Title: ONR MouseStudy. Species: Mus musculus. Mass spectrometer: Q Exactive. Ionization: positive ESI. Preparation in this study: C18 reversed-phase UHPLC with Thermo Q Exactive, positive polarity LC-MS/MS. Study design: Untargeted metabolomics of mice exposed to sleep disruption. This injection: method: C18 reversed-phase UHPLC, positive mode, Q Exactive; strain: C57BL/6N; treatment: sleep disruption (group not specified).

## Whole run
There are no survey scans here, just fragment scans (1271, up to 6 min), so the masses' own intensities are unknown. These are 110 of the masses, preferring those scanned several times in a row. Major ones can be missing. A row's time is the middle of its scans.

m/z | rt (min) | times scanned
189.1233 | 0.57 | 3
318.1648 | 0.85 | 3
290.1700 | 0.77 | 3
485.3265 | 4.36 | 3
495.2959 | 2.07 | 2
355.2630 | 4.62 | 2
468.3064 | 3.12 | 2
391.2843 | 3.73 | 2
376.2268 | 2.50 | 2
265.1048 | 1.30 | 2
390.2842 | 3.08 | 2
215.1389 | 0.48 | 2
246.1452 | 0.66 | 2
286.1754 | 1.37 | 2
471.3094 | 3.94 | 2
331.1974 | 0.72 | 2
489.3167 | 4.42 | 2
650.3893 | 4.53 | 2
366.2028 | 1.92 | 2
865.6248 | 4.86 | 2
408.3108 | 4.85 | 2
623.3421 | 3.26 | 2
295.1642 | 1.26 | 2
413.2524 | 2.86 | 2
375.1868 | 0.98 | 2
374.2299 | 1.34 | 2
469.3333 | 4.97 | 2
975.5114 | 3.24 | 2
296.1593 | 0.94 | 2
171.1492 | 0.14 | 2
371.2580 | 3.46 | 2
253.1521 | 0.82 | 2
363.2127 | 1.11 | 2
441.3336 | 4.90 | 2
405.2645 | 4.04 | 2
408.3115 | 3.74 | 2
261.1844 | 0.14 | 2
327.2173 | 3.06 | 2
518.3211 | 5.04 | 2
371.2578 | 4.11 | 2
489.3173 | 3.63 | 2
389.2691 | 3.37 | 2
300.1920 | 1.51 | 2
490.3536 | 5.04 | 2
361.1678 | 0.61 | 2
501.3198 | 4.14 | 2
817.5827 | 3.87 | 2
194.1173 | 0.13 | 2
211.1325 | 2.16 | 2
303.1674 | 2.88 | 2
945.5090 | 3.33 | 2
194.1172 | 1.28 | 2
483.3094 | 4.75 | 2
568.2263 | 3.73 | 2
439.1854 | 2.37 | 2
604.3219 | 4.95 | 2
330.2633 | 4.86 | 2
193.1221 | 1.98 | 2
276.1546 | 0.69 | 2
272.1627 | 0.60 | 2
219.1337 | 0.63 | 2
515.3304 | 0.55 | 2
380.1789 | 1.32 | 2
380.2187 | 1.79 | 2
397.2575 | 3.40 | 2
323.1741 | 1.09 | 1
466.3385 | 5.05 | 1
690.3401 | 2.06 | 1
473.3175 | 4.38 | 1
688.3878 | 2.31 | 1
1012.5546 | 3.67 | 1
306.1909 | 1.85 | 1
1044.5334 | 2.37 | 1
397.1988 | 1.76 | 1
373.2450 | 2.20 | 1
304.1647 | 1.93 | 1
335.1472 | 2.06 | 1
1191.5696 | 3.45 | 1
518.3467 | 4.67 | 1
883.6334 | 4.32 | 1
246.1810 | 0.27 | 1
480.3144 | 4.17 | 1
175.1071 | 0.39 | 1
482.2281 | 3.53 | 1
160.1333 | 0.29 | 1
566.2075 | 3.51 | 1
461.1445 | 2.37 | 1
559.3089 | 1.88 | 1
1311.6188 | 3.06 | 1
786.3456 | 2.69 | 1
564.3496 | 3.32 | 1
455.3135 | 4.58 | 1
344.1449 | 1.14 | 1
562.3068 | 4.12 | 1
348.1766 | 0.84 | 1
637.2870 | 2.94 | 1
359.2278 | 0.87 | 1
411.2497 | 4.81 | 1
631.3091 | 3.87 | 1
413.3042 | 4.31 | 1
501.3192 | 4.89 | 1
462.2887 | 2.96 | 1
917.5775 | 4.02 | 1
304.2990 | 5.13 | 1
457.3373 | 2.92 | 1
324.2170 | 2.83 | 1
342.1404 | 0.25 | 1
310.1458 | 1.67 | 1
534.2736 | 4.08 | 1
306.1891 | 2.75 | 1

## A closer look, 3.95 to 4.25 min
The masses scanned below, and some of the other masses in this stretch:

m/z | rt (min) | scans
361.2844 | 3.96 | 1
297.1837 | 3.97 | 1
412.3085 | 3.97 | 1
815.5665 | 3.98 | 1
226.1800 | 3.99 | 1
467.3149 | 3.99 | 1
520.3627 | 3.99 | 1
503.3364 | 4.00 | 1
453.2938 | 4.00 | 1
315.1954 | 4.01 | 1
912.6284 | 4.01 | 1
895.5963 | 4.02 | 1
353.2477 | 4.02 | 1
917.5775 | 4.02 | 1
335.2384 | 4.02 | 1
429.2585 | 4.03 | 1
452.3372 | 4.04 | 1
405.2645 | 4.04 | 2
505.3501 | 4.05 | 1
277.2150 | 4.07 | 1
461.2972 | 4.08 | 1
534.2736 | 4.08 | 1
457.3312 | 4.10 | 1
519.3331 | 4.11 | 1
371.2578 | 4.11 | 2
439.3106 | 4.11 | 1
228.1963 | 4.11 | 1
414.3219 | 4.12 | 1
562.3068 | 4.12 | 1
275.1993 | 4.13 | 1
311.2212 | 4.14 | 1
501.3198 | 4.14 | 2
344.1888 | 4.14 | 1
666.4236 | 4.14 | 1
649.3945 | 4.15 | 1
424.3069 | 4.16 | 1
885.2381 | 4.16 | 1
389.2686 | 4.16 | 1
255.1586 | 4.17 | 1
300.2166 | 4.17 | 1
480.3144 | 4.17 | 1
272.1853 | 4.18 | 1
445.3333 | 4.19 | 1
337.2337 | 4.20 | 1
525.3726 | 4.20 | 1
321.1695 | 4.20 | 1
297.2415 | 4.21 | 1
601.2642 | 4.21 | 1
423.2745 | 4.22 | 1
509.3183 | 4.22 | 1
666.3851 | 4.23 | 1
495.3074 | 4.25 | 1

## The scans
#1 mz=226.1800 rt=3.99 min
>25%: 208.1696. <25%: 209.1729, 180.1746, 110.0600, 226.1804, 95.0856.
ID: Composition C13H24NO2+; not identified further.
Fragment ions: 226.1804 C13H24NO2+ precursor | 208.1696 C13H22NO+ loss of H2O | 180.1746 C12H22N+ loss of CH2O2 | 110.0600 C6H8NO+ loss of C7H16O

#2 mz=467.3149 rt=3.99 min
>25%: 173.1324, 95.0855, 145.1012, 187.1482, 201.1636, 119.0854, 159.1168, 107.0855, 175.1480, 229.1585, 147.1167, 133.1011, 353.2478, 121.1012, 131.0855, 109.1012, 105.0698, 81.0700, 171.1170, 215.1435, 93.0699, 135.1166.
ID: Composition C30H43O4+; not identified further.
Fragment ions: 353.2478 C24H33O2+ loss of C6H10O2 | 229.1585 C16H21O+ | 215.1435 C15H19O+ | 201.1636 C15H21+ | 187.1482 C14H19+ | 175.1480 C13H19+ | 173.1324 C13H17+ | 171.1170 C13H15+ | 159.1168 C12H15+ | 147.1167 C11H15+ | 145.1012 C11H13+ | 135.1166 C10H15+ | 133.1011 C10H13+ | 131.0855 C10H11+ | 119.0854 C9H11+ | 109.1012 C8H13+ | 107.0855 C8H11+ | 105.0698 C8H9+ | 95.0855 C7H11+ | 93.0699 C7H9+ | 81.0700 C6H9+

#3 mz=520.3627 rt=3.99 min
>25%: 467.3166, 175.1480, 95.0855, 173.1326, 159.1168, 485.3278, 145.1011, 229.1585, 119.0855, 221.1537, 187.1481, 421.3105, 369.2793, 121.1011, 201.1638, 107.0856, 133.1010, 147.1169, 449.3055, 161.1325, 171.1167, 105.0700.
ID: C30H50NO6+; most likely C30H46O6 as [M+NH4]+. No structure assigned. Class: Prenol lipids.
Fragment ions: 485.3278 C30H45O5+ loss of H2O + NH3 | 467.3166 C30H43O4+ loss of 2 H2O + NH3 | 449.3055 C30H41O3+ | 421.3105 C29H41O2+ | 369.2793 C25H37O2+ loss of C5H13NO4 | 229.1585 C16H21O+ | 221.1537 C14H21O2+ | 201.1638 C15H21+ | 187.1481 C14H19+ | 175.1480 C13H19+ | 173.1326 C13H17+ | 171.1167 C13H15+ | 161.1325 C12H17+ | 159.1168 C12H15+ | 147.1169 C11H15+ | 145.1011 C11H13+ | 133.1010 C10H13+ | 119.0855 C9H11+ | 107.0856 C8H11+ | 105.0700 C8H9+ | 95.0855 C7H11+
Ranked candidates for C30H46O6 [M+NH4]+: ilexgeninA, CC1CCC2(C(=O)O)CCC3(C)C(=CCC4C5(C)CCC(O)C(C)(C(=O)O)C5CCC43C)C2C1(C)O: 0.11 | 1-Hydroxy-2-oxopomolic acid, CC1CCC2(C(=O)O)CCC3(C)C(=CCC4C5(C)C(O)C(=O)C(O)C(C)(C)C5CCC43C)C2C1(C)O: 0.07 | something else: 0.82

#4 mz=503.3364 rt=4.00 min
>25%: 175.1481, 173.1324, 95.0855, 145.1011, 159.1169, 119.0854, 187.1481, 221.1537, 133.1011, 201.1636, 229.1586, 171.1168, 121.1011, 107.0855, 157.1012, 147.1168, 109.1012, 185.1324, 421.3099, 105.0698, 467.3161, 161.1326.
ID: Comes out with scan 3, and the two masses fit one molecule, C30H46O6, as [M+NH4]+ there and [M+H]+ here. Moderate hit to ilexgeninA, CC1CCC2(C(=O)O)CCC3(C)C(=CCC4C5(C)CCC(O)C(C)(C(=O)O)C5CCC43C)C2C1(C)O; C30H46O6 as [M+H]+. The formula is firmer than the structure.
Fragment ions: 467.3161 C30H43O4+ loss of 2 H2O | 421.3099 C29H41O2+ | 221.1537 C14H21O2+ | 201.1636 C15H21+ | 187.1481 C14H19+ | 185.1324 C14H17+ | 175.1481 C13H19+ | 173.1324 C13H17+ | 171.1168 C13H15+ | 161.1326 C12H17+ | 159.1169 C12H15+ | 157.1012 C12H13+ | 147.1168 C11H15+ | 145.1011 C11H13+ | 133.1011 C10H13+ | 119.0854 C9H11+ | 109.1012 C8H13+ | 107.0855 C8H11+ | 105.0698 C8H9+ | 95.0855 C7H11+

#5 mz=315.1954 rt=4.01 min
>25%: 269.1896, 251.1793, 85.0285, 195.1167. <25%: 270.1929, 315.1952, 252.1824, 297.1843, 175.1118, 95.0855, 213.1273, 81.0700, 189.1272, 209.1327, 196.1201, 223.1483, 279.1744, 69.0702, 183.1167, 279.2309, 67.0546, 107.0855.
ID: Composition C20H27O3+; not identified further. Class: Prenol lipids.
Fragment ions: 315.1952 C20H27O3+ precursor | 297.1843 C20H25O2+ loss of H2O | 279.1744 C20H23O+ loss of 2 H2O | 269.1896 C19H25O+ loss of CH2O2 | 251.1793 C19H23+ loss of CH2O2 + H2O | 223.1483 C17H19+ loss of C3H8O3 | 213.1273 C15H17O+ loss of C5H10O2 | 209.1327 C16H17+ loss of C4H10O3 | 195.1167 C15H15+ loss of C5H12O3 | 189.1272 C13H17O+ loss of C7H10O2 | 175.1118 C12H15O+ loss of C8H12O2 | 95.0855 C7H11+ | 85.0285 C4H5O2+ | 81.0700 C6H9+ | 69.0702 C5H9+

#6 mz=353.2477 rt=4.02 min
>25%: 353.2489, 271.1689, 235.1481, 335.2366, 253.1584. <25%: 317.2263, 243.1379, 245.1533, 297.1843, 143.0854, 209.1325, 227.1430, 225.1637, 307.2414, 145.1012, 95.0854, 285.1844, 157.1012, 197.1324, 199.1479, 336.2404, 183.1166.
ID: Composition C24H33O2+; not identified further.
Fragment ions: 353.2489 C24H33O2+ precursor | 335.2366 C24H31O+ loss of H2O | 317.2263 C24H29+ loss of 2 H2O | 307.2414 C23H31+ loss of CH2O2 | 297.1843 C20H25O2+ loss of C4H8 | 285.1844 C19H25O2+ loss of C5H8 | 271.1689 C18H23O2+ loss of C6H10 | 253.1584 C18H21O+ loss of C6H12O | 245.1533 C16H21O2+ loss of C8H12 | 243.1379 C16H19O2+ loss of C8H14 | 235.1481 C18H19+ loss of C6H14O2 | 227.1430 C16H19O+ loss of C8H14O | 225.1637 C17H21+ loss of C7H12O2 | 209.1325 C16H17+ loss of C8H16O2 | 199.1479 C15H19+ loss of C9H14O2 | 197.1324 C15H17+ loss of C9H16O2 | 183.1166 C14H15+ loss of C10H18O2 | 157.1012 C12H13+ loss of C12H20O2 | 145.1012 C11H13+ | 143.0854 C11H11+ | 95.0854 C7H11+

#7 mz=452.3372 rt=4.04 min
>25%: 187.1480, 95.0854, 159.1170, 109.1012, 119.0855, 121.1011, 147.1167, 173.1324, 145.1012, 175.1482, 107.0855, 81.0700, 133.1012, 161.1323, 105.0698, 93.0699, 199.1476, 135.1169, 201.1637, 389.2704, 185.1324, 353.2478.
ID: Composition C26H46NO5+; not identified further.
Fragment ions: 389.2704 C24H37O4+ | 353.2478 C24H33O2+ | 201.1637 C15H21+ | 199.1476 C15H19+ | 187.1480 C14H19+ | 185.1324 C14H17+ | 175.1482 C13H19+ | 173.1324 C13H17+ | 161.1323 C12H17+ | 159.1170 C12H15+ | 147.1167 C11H15+ | 145.1012 C11H13+ | 135.1169 C10H15+ | 133.1012 C10H13+ | 119.0855 C9H11+ | 109.1012 C8H13+ | 107.0855 C8H11+ | 105.0698 C8H9+ | 95.0854 C7H11+ | 93.0699 C7H9+ | 81.0700 C6H9+

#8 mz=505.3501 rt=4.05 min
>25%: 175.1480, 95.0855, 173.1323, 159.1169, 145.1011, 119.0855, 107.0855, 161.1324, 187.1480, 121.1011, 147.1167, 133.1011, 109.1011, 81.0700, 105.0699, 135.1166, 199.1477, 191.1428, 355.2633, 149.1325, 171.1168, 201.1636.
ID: C30H49O6+; most likely C30H48O6 as [M+H]+. No structure assigned. Class: Prenol lipids.
Fragment ions: 355.2633 C24H35O2+ loss of C6H14O4 | 201.1636 C15H21+ | 199.1477 C15H19+ | 191.1428 C13H19O+ | 187.1480 C14H19+ | 175.1480 C13H19+ | 173.1323 C13H17+ | 171.1168 C13H15+ | 161.1324 C12H17+ | 159.1169 C12H15+ | 149.1325 C11H17+ | 147.1167 C11H15+ | 145.1011 C11H13+ | 135.1166 C10H15+ | 133.1011 C10H13+ | 119.0855 C9H11+ | 109.1011 C8H13+ | 107.0855 C8H11+ | 105.0699 C8H9+ | 95.0855 C7H11+ | 81.0700 C6H9+
Ranked candidates for C30H48O6 [M+H]+: Myrianthic acid, CC1CCC2(C(=O)O)CCC3(C)C(=CCC4C5(C)CC(O)C(O)C(C)(CO)C5CCC43C)C2C1(C)O: 0.11 | 1,2,3,19-Tetrahydroxyurs-12-en-28-oic acid, CC1CCC2(C(=O)O)CCC3(C)C(=CCC4C5(C)C(O)C(O)C(O)C(C)(C)C5CCC43C)C2C1(C)O: 0.03 | something else: 0.86

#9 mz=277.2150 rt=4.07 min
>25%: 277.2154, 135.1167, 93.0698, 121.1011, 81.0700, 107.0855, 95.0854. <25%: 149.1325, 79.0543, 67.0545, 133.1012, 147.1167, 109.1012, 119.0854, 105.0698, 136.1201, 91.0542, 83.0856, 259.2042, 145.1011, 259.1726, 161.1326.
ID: Composition C18H29O2+; not identified further. Class: Fatty Acyls.
Fragment ions: 277.2154 C18H29O2+ precursor | 259.2042 C18H27O+ loss of H2O | 161.1326 C12H17+ loss of C6H12O2 | 149.1325 C11H17+ loss of C7H12O2 | 147.1167 C11H15+ loss of C7H14O2 | 145.1011 C11H13+ loss of C7H16O2 | 135.1167 C10H15+ loss of C8H14O2 | 133.1012 C10H13+ loss of C8H16O2 | 119.0854 C9H11+ loss of C9H18O2 | 109.1012 C8H13+ loss of C10H16O2 | 107.0855 C8H11+ loss of C10H18O2 | 105.0698 C8H9+ loss of C10H20O2 | 95.0854 C7H11+ loss of C11H18O2 | 93.0698 C7H9+ loss of C11H20O2 | 91.0542 C7H7+ loss of C11H22O2 | 83.0856 C6H11+ loss of C12H18O2 | 81.0700 C6H9+ loss of C12H20O2 | 79.0543 C6H7+ loss of C12H22O2 | 67.0545 C5H7+

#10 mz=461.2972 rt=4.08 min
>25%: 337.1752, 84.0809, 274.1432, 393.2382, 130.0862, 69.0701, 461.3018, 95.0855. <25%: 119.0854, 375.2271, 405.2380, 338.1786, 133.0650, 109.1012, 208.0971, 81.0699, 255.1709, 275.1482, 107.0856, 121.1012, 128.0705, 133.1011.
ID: Composition C26H41N2O5+; not identified further.
Fragment ions: 461.3018 C26H41N2O5+ precursor | 405.2380 C22H33N2O5+ loss of C4H8 | 393.2382 C21H33N2O5+ loss of C5H8 | 375.2271 C21H31N2O4+ loss of C5H10O | 337.1752 C17H25N2O5+ loss of C9H16 | 274.1432 C16H20NO3+ loss of C10H21NO2 | 255.1709 C13H23N2O3+ | 208.0971 C11H14NO3+ | 133.1011 C10H13+ | 133.0650 C9H9O+ | 130.0862 C6H12NO2+ | 128.0705 C6H10NO2+ | 119.0854 C9H11+ | 109.1012 C8H13+ | 107.0856 C8H11+ | 95.0855 C7H11+ | 84.0809 C5H10N+ | 81.0699 C6H9+ | 69.0701 C5H9+

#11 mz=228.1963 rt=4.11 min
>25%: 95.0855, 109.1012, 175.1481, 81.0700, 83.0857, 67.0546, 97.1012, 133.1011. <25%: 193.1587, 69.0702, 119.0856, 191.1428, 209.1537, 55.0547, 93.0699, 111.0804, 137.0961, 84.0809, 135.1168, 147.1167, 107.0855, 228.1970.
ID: Composition C13H26NO2+; not identified further. Class: Fatty Acyls.
Fragment ions: 228.1970 C13H26NO2+ precursor | 193.1587 C13H21O+ loss of H2O + NH3 | 175.1481 C13H19+ loss of 2 H2O + NH3 | 147.1167 C11H15+ | 135.1168 C10H15+ | 133.1011 C10H13+ | 119.0856 C9H11+ | 111.0804 C7H11O+ loss of C6H15NO | 109.1012 C8H13+ loss of C5H13NO2 | 107.0855 C8H11+ | 97.1012 C7H13+ loss of C6H13NO2 | 95.0855 C7H11+ loss of C6H15NO2 | 93.0699 C7H9+ | 84.0809 C5H10N+ loss of C8H16O2 | 83.0857 C6H11+ loss of C7H15NO2 | 81.0700 C6H9+ loss of C7H17NO2 | 69.0702 C5H9+ loss of C8H17NO2 | 67.0546 C5H7+ loss of C8H19NO2 | 55.0547 C4H7+ loss of C9H19NO2

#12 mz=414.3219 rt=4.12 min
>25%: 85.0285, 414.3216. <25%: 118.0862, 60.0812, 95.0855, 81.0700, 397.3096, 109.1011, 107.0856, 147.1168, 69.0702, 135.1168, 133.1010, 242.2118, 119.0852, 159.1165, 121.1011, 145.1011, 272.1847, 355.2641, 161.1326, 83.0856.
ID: CAR 16:1;O, C23H43NO5, [M+H]+; acylcarnitine by its class-specific fragments. Only the carbons, unsaturation and extra oxygens of the chain are known.
Fragment ions: 414.3216 C23H44NO5+ precursor | 272.1847 C14H26NO4+ loss of C9H18O | 242.2118 C14H28NO2+ loss of C9H16O3 | 161.1326 C12H17+ | 159.1165 C12H15+ | 147.1168 C11H15+ | 145.1011 C11H13+ | 135.1168 C10H15+ | 133.1010 C10H13+ | 119.0852 C9H11+ | 118.0862 C5H12NO2+ | 109.1011 C8H13+ | 107.0856 C8H11+ | 95.0855 C7H11+ | 85.0285 C4H5O2+ | 83.0856 C6H11+ | 81.0700 C6H9+ | 69.0702 C5H9+ | 60.0812 C3H10N+

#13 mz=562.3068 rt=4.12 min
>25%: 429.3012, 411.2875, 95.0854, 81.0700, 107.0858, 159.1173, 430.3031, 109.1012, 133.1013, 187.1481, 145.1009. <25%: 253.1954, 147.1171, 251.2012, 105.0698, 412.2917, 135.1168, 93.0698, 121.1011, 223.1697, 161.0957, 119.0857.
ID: Composition C27H48NO9S+; not identified further.
Fragment ions: 429.3012 C24H45O4S+ loss of C3H3NO5 | 253.1954 C19H25+ | 251.2012 C16H27O2+ | 223.1697 C14H23O2+ | 187.1481 C14H19+ | 161.0957 C11H13O+ | 159.1173 C12H15+ | 147.1171 C11H15+ | 145.1009 C11H13+ | 135.1168 C10H15+ | 133.1013 C10H13+ | 119.0857 C9H11+ | 109.1012 C8H13+ | 107.0858 C8H11+ | 105.0698 C8H9+ | 95.0854 C7H11+ | 93.0698 C7H9+ | 81.0700 C6H9+

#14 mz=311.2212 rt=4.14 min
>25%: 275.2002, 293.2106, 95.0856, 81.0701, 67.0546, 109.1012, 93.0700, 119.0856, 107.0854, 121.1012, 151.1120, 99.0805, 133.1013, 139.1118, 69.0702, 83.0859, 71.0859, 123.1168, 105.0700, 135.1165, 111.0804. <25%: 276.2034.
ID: Composition C18H31O4+; not identified further.
Fragment ions: 293.2106 C18H29O3+ loss of H2O | 275.2002 C18H27O2+ loss of 2 H2O | 151.1120 C10H15O+ loss of C8H16O3 | 139.1118 C9H15O+ loss of C9H16O3 | 135.1165 C10H15+ loss of C8H16O4 | 133.1013 C10H13+ loss of C8H18O4 | 123.1168 C9H15+ loss of C9H16O4 | 119.0856 C9H11+ loss of C9H20O4 | 111.0804 C7H11O+ | 109.1012 C8H13+ | 107.0854 C8H11+ | 105.0700 C8H9+ | 99.0805 C6H11O+ | 95.0856 C7H11+ | 93.0700 C7H9+ | 83.0859 C6H11+ | 81.0701 C6H9+ | 71.0859 C5H11+ | 69.0702 C5H9+ | 67.0546 C5H7+

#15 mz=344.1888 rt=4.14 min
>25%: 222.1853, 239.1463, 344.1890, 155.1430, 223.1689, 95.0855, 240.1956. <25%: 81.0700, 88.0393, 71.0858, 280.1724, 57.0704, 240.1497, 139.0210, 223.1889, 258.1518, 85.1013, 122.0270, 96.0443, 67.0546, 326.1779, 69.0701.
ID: C17H30NO4S+; most likely C17H29NO4S as [M+H]+. No structure assigned. Class: Carboxylic acids and derivatives.
Fragment ions: 344.1890 C17H30NO4S+ precursor | 326.1779 C17H28NO3S+ loss of H2O | 280.1724 C16H26NOS+ loss of CH2O2 + H2O | 258.1518 C13H24NO2S+ loss of C4H6O2 | 240.1956 C14H26NO2+ loss of C3H4O2S | 239.1463 C14H23OS+ loss of C3H7NO3 | 223.1689 C14H23O2+ loss of C3H7NO2S | 222.1853 C14H24NO+ loss of C3H6O3S | 155.1430 C10H19O+ loss of C7H11NO3S | 139.0210 C7H7OS+ | 122.0270 C3H8NO2S+ | 96.0443 C5H6NO+ | 95.0855 C7H11+ | 88.0393 C3H6NO2+ | 85.1013 C6H13+ | 81.0700 C6H9+ | 71.0858 C5H11+ | 69.0701 C5H9+ | 67.0546 C5H7+ | 57.0704 C4H9+

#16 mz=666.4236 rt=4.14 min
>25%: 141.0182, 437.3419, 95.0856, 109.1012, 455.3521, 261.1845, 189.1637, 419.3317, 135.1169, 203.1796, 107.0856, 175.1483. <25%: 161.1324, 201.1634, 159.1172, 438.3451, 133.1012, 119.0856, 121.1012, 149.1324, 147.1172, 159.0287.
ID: C36H60NO10+; most likely C36H56O10 as [M+NH4]+. No structure assigned. Class: Prenol lipids.
Fragment ions: 455.3521 C30H47O3+ | 437.3419 C30H45O2+ | 261.1845 C17H25O2+ | 203.1796 C15H23+ | 201.1634 C15H21+ | 189.1637 C14H21+ | 175.1483 C13H19+ | 161.1324 C12H17+ | 159.1172 C12H15+ | 159.0287 C6H7O5+ | 149.1324 C11H17+ | 147.1172 C11H15+ | 141.0182 C6H5O4+ | 135.1169 C10H15+ | 133.1012 C10H13+ | 119.0856 C9H11+ | 109.1012 C8H13+ | 107.0856 C8H11+ | 95.0856 C7H11+
Ranked candidates for C36H56O10 [M+NH4]+: Tragopogonsaponin A, CC1(C)CCC2(C(=O)O)C(O)CC3(C)C(=CCC4C5(C)CCC(OC6OC(C(=O)O)C(O)C(O)C6O)C(C)(C)C5CCC43C)C2C1: 0.11 | CC1(C)CCC2(C(=O)O)CCC3(C)C(=CCC4C5(C)CCC(OC6OC(C(=O)O)C(O)C(O)C6O)C(C)(CO)C5CCC43C)C2C1: 0.05 | CC1(C)CCC23CCC4(C)C5(C)CCC6C(C)(C)C(OC7OC(C(=O)O)C(O)C(O)C7O)CCC6(C)C5CC(O)C4(OC2=O)C3C1: 0.04 | something else: 0.80

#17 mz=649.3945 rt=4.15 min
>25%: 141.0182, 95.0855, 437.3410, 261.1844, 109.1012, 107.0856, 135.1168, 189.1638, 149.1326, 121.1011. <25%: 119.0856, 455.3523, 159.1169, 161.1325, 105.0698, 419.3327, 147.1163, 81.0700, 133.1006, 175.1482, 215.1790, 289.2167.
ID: Comes out with scan 16, and the two masses fit one molecule, C36H56O10, as [M+NH4]+ there and [M+H]+ here. From this scan alone: Fragments with one fitting formula: 161.1325 C12H17+, 159.1169 C12H15+, 149.1326 C11H17+, 147.1163 C11H15+, 135.1168 C10H15+, 133.1006 C10H13+, 119.0856 C9H11+, 109.1012 C8H13+, 107.0856 C8H11+, 105.0698 C8H9+, 95.0855 C7H11+, 81.0700 C6H9+.

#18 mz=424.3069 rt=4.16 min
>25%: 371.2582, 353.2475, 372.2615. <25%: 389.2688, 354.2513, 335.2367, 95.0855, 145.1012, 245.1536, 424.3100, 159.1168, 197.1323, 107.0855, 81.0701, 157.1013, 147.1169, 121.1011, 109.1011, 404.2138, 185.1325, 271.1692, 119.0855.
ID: [M+NH4]+ of C24H38O5; probably 3-alpha-7-beta-12-keto, CC(CCC(=O)O)C1CCC2C3C(O)CC4CC(O)CCC4(C)C3CC(=O)C12C or a near isomer. Class: Steroids and steroid derivatives.
Fragment ions: 424.3100 C24H42NO5+ precursor | 389.2688 C24H37O4+ loss of H2O + NH3 | 371.2582 C24H35O3+ loss of 2 H2O + NH3 | 353.2475 C24H33O2+ | 335.2367 C24H31O+ | 197.1323 C15H17+ | 185.1325 C14H17+ | 159.1168 C12H15+ | 157.1013 C12H13+ | 147.1169 C11H15+ | 145.1012 C11H13+ | 119.0855 C9H11+ | 109.1011 C8H13+ | 107.0855 C8H11+ | 95.0855 C7H11+ | 81.0701 C6H9+
Ranked candidates for C24H38O5 [M+NH4]+: 3-alpha-7-beta-12-keto, CC(CCC(=O)O)C1CCC2C3C(O)CC4CC(O)CCC4(C)C3CC(=O)C12C: 0.46 | CC(CCC(=O)O)C1CCC2C3C(=O)C(O)C4CC(O)CCC4(C)C3CCC12C: 0.05 | 3alpha,12beta-Dihydroxy-11-oxo-5beta-cholan-24-oic Acid, CC(CCC(=O)O)C1CCC2C3CCC4CC(O)CCC4(C)C3C(=O)C(O)C12C: 0.04 | CC(CCC(=O)O)C1CCC2C3OC(=O)CC4CC(O)CCC4(C)C3CCC12C: 0.03 | CC(CCC(=O)O)C1CC(=O)C2C3CCC4CC(O)CCC4(C)C3CC(O)C12C: 0.03 | something else: 0.39

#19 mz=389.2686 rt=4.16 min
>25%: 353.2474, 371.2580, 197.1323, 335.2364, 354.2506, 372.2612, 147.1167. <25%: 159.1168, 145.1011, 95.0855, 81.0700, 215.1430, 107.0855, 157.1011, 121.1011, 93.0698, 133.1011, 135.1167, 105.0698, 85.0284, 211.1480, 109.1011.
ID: Elutes with scan 18, and together they fit one molecule, C24H38O5, as [M+NH4]+ there and [M+H-H2O]+ here. The ion is then C24H37O4+.
Fragment ions: 371.2580 C24H35O3+ loss of H2O | 353.2474 C24H33O2+ loss of 2 H2O | 335.2364 C24H31O+ loss of 3 H2O | 215.1430 C15H19O+ loss of C9H18O3 | 211.1480 C16H19+ loss of C8H18O4 | 197.1323 C15H17+ loss of C9H20O4 | 159.1168 C12H15+ | 157.1011 C12H13+ | 147.1167 C11H15+ | 145.1011 C11H13+ | 135.1167 C10H15+ | 133.1011 C10H13+ | 109.1011 C8H13+ | 107.0855 C8H11+ | 105.0698 C8H9+ | 95.0855 C7H11+ | 93.0698 C7H9+ | 85.0284 C4H5O2+ | 81.0700 C6H9+

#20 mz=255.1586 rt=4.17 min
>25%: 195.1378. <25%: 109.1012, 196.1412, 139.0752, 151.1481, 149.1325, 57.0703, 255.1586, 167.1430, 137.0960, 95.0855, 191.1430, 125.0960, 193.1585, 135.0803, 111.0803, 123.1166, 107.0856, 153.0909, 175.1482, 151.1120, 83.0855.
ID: Composition C14H23O4+; not identified further.
Fragment ions: 255.1586 C14H23O4+ precursor | 195.1378 C12H19O2+ loss of C2H4O2 | 191.1430 C13H19O+ loss of CH2O2 + H2O | 167.1430 C11H19O+ loss of C3H4O3 | 151.1481 C11H19+ loss of C3H4O4 | 149.1325 C11H17+ loss of C3H6O4 | 139.0752 C8H11O2+ loss of C6H12O2 | 137.0960 C9H13O+ loss of C5H10O3 | 125.0960 C8H13O+ loss of C6H10O3 | 109.1012 C8H13+ loss of C6H10O4 | 95.0855 C7H11+ loss of C7H12O4 | 57.0703 C4H9+ loss of C10H14O4

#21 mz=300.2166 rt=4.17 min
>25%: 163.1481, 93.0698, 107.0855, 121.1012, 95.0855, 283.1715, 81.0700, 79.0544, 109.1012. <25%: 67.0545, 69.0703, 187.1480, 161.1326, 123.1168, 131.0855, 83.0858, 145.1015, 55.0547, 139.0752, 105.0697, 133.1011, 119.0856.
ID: C16H30NO4+; most likely C16H26O4 as [M+NH4]+. No structure assigned.
Fragment ions: 187.1480 C14H19+ | 163.1481 C12H19+ loss of C4H11NO4 | 161.1326 C12H17+ | 145.1015 C11H13+ | 139.0752 C8H11O2+ loss of C8H19NO2 | 133.1011 C10H13+ | 131.0855 C10H11+ | 123.1168 C9H15+ loss of C7H15NO4 | 119.0856 C9H11+ | 109.1012 C8H13+ loss of C8H17NO4 | 107.0855 C8H11+ loss of C8H19NO4 | 105.0697 C8H9+ | 95.0855 C7H11+ | 93.0698 C7H9+ | 83.0858 C6H11+ | 81.0700 C6H9+ | 79.0544 C6H7+ | 69.0703 C5H9+ | 67.0545 C5H7+ | 55.0547 C4H7+

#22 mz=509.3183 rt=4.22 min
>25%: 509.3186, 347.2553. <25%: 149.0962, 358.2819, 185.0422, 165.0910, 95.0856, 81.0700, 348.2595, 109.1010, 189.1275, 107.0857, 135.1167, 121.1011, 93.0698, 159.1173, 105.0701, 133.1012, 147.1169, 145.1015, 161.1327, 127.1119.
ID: Fragments with one fitting formula: 161.1327 C12H17+, 159.1173 C12H15+, 149.0962 C10H13O+, 147.1169 C11H15+, 145.1015 C11H13+, 135.1167 C10H15+, 133.1012 C10H13+, 127.1119 C8H15O+, 109.1010 C8H13+, 107.0857 C8H11+, 105.0701 C8H9+, 95.0856 C7H11+, 93.0698 C7H9+, 81.0700 C6H9+.

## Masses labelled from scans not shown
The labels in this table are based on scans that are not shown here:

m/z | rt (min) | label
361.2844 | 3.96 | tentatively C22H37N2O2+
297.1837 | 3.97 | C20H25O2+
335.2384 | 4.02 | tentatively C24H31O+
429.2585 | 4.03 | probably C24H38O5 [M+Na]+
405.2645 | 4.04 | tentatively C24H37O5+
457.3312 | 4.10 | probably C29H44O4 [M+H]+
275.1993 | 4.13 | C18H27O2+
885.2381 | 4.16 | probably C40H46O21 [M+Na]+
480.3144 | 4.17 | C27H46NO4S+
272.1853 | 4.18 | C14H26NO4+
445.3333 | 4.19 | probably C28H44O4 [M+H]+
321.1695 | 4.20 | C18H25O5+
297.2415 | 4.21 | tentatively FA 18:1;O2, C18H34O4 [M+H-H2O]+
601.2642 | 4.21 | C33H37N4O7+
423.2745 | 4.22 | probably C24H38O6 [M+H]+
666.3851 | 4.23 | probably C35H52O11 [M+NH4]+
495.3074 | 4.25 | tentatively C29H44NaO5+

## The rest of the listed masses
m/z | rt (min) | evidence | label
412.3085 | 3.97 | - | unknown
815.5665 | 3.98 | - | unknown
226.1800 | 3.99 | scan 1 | C13H24NO2+
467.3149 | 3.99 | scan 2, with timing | probably [M+H-2H2O]+ of the molecule that gives 503.3364 (tentatively ilexgeninA or an isomer)
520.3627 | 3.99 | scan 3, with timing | probably [M+NH4]+ of the molecule that gives 503.3364 (tentatively ilexgeninA or an isomer)
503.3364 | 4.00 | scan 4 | tentatively ilexgeninA or an isomer, C30H46O6 [M+H]+
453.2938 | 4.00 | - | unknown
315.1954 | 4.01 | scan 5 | C20H27O3+
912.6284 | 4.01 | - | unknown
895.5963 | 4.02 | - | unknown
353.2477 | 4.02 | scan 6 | C24H33O2+
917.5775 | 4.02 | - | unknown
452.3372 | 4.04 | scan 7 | C26H46NO5+
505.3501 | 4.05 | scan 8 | probably C30H48O6 [M+H]+
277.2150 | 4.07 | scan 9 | C18H29O2+
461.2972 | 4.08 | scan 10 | C26H41N2O5+
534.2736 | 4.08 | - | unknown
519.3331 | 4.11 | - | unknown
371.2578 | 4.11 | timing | probably [M+H-2H2O]+ of the molecule that gives 424.3069 (likely 3-alpha-7-beta-12-keto or an isomer)
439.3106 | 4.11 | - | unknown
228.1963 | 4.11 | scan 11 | C13H26NO2+
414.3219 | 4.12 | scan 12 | CAR 16:1;O, C23H43NO5 [M+H]+
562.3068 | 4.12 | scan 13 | C27H48NO9S+
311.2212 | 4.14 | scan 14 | C18H31O4+
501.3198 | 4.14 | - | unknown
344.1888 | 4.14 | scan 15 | probably C17H29NO4S [M+H]+
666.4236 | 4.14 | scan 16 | probably C36H56O10 [M+NH4]+
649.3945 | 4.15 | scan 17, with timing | probably [M+H]+ of the molecule that gives 666.4236 (C36H56O10)
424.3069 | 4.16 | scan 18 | likely 3-alpha-7-beta-12-keto or an isomer, C24H38O5 [M+NH4]+
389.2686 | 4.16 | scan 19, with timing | probably [M+H-H2O]+ of the molecule that gives 424.3069 (likely 3-alpha-7-beta-12-keto or an isomer)
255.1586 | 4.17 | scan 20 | C14H23O4+
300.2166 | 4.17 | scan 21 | probably C16H26O4 [M+NH4]+
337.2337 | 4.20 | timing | probably [M+Na]+ of the molecule that gives 297.2415 (tentatively FA 18:1;O2)
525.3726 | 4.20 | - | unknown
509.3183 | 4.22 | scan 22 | unknown

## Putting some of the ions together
- At 4.00 min, 3 masses probably come from one molecule, tentatively ilexgeninA or an isomer (C30H46O6): 503.3364 [M+H]+, 520.3627 [M+NH4]+ and 467.3149 [M+H-2H2O]+.
- At 4.14 min, 2 masses probably come from one molecule, C36H56O10: 666.4236 [M+NH4]+ and 649.3945 [M+H]+.
- At 4.16 min, 3 masses probably come from one molecule, likely 3-alpha-7-beta-12-keto or an isomer (C24H38O5): 424.3069 [M+NH4]+, 389.2686 [M+H-H2O]+ and 371.2578 [M+H-2H2O]+.
- At 4.21 min, 2 masses probably come from one molecule, tentatively FA 18:1;O2 (C18H34O4): 297.2415 [M+H-H2O]+ and 337.2337 [M+Na]+.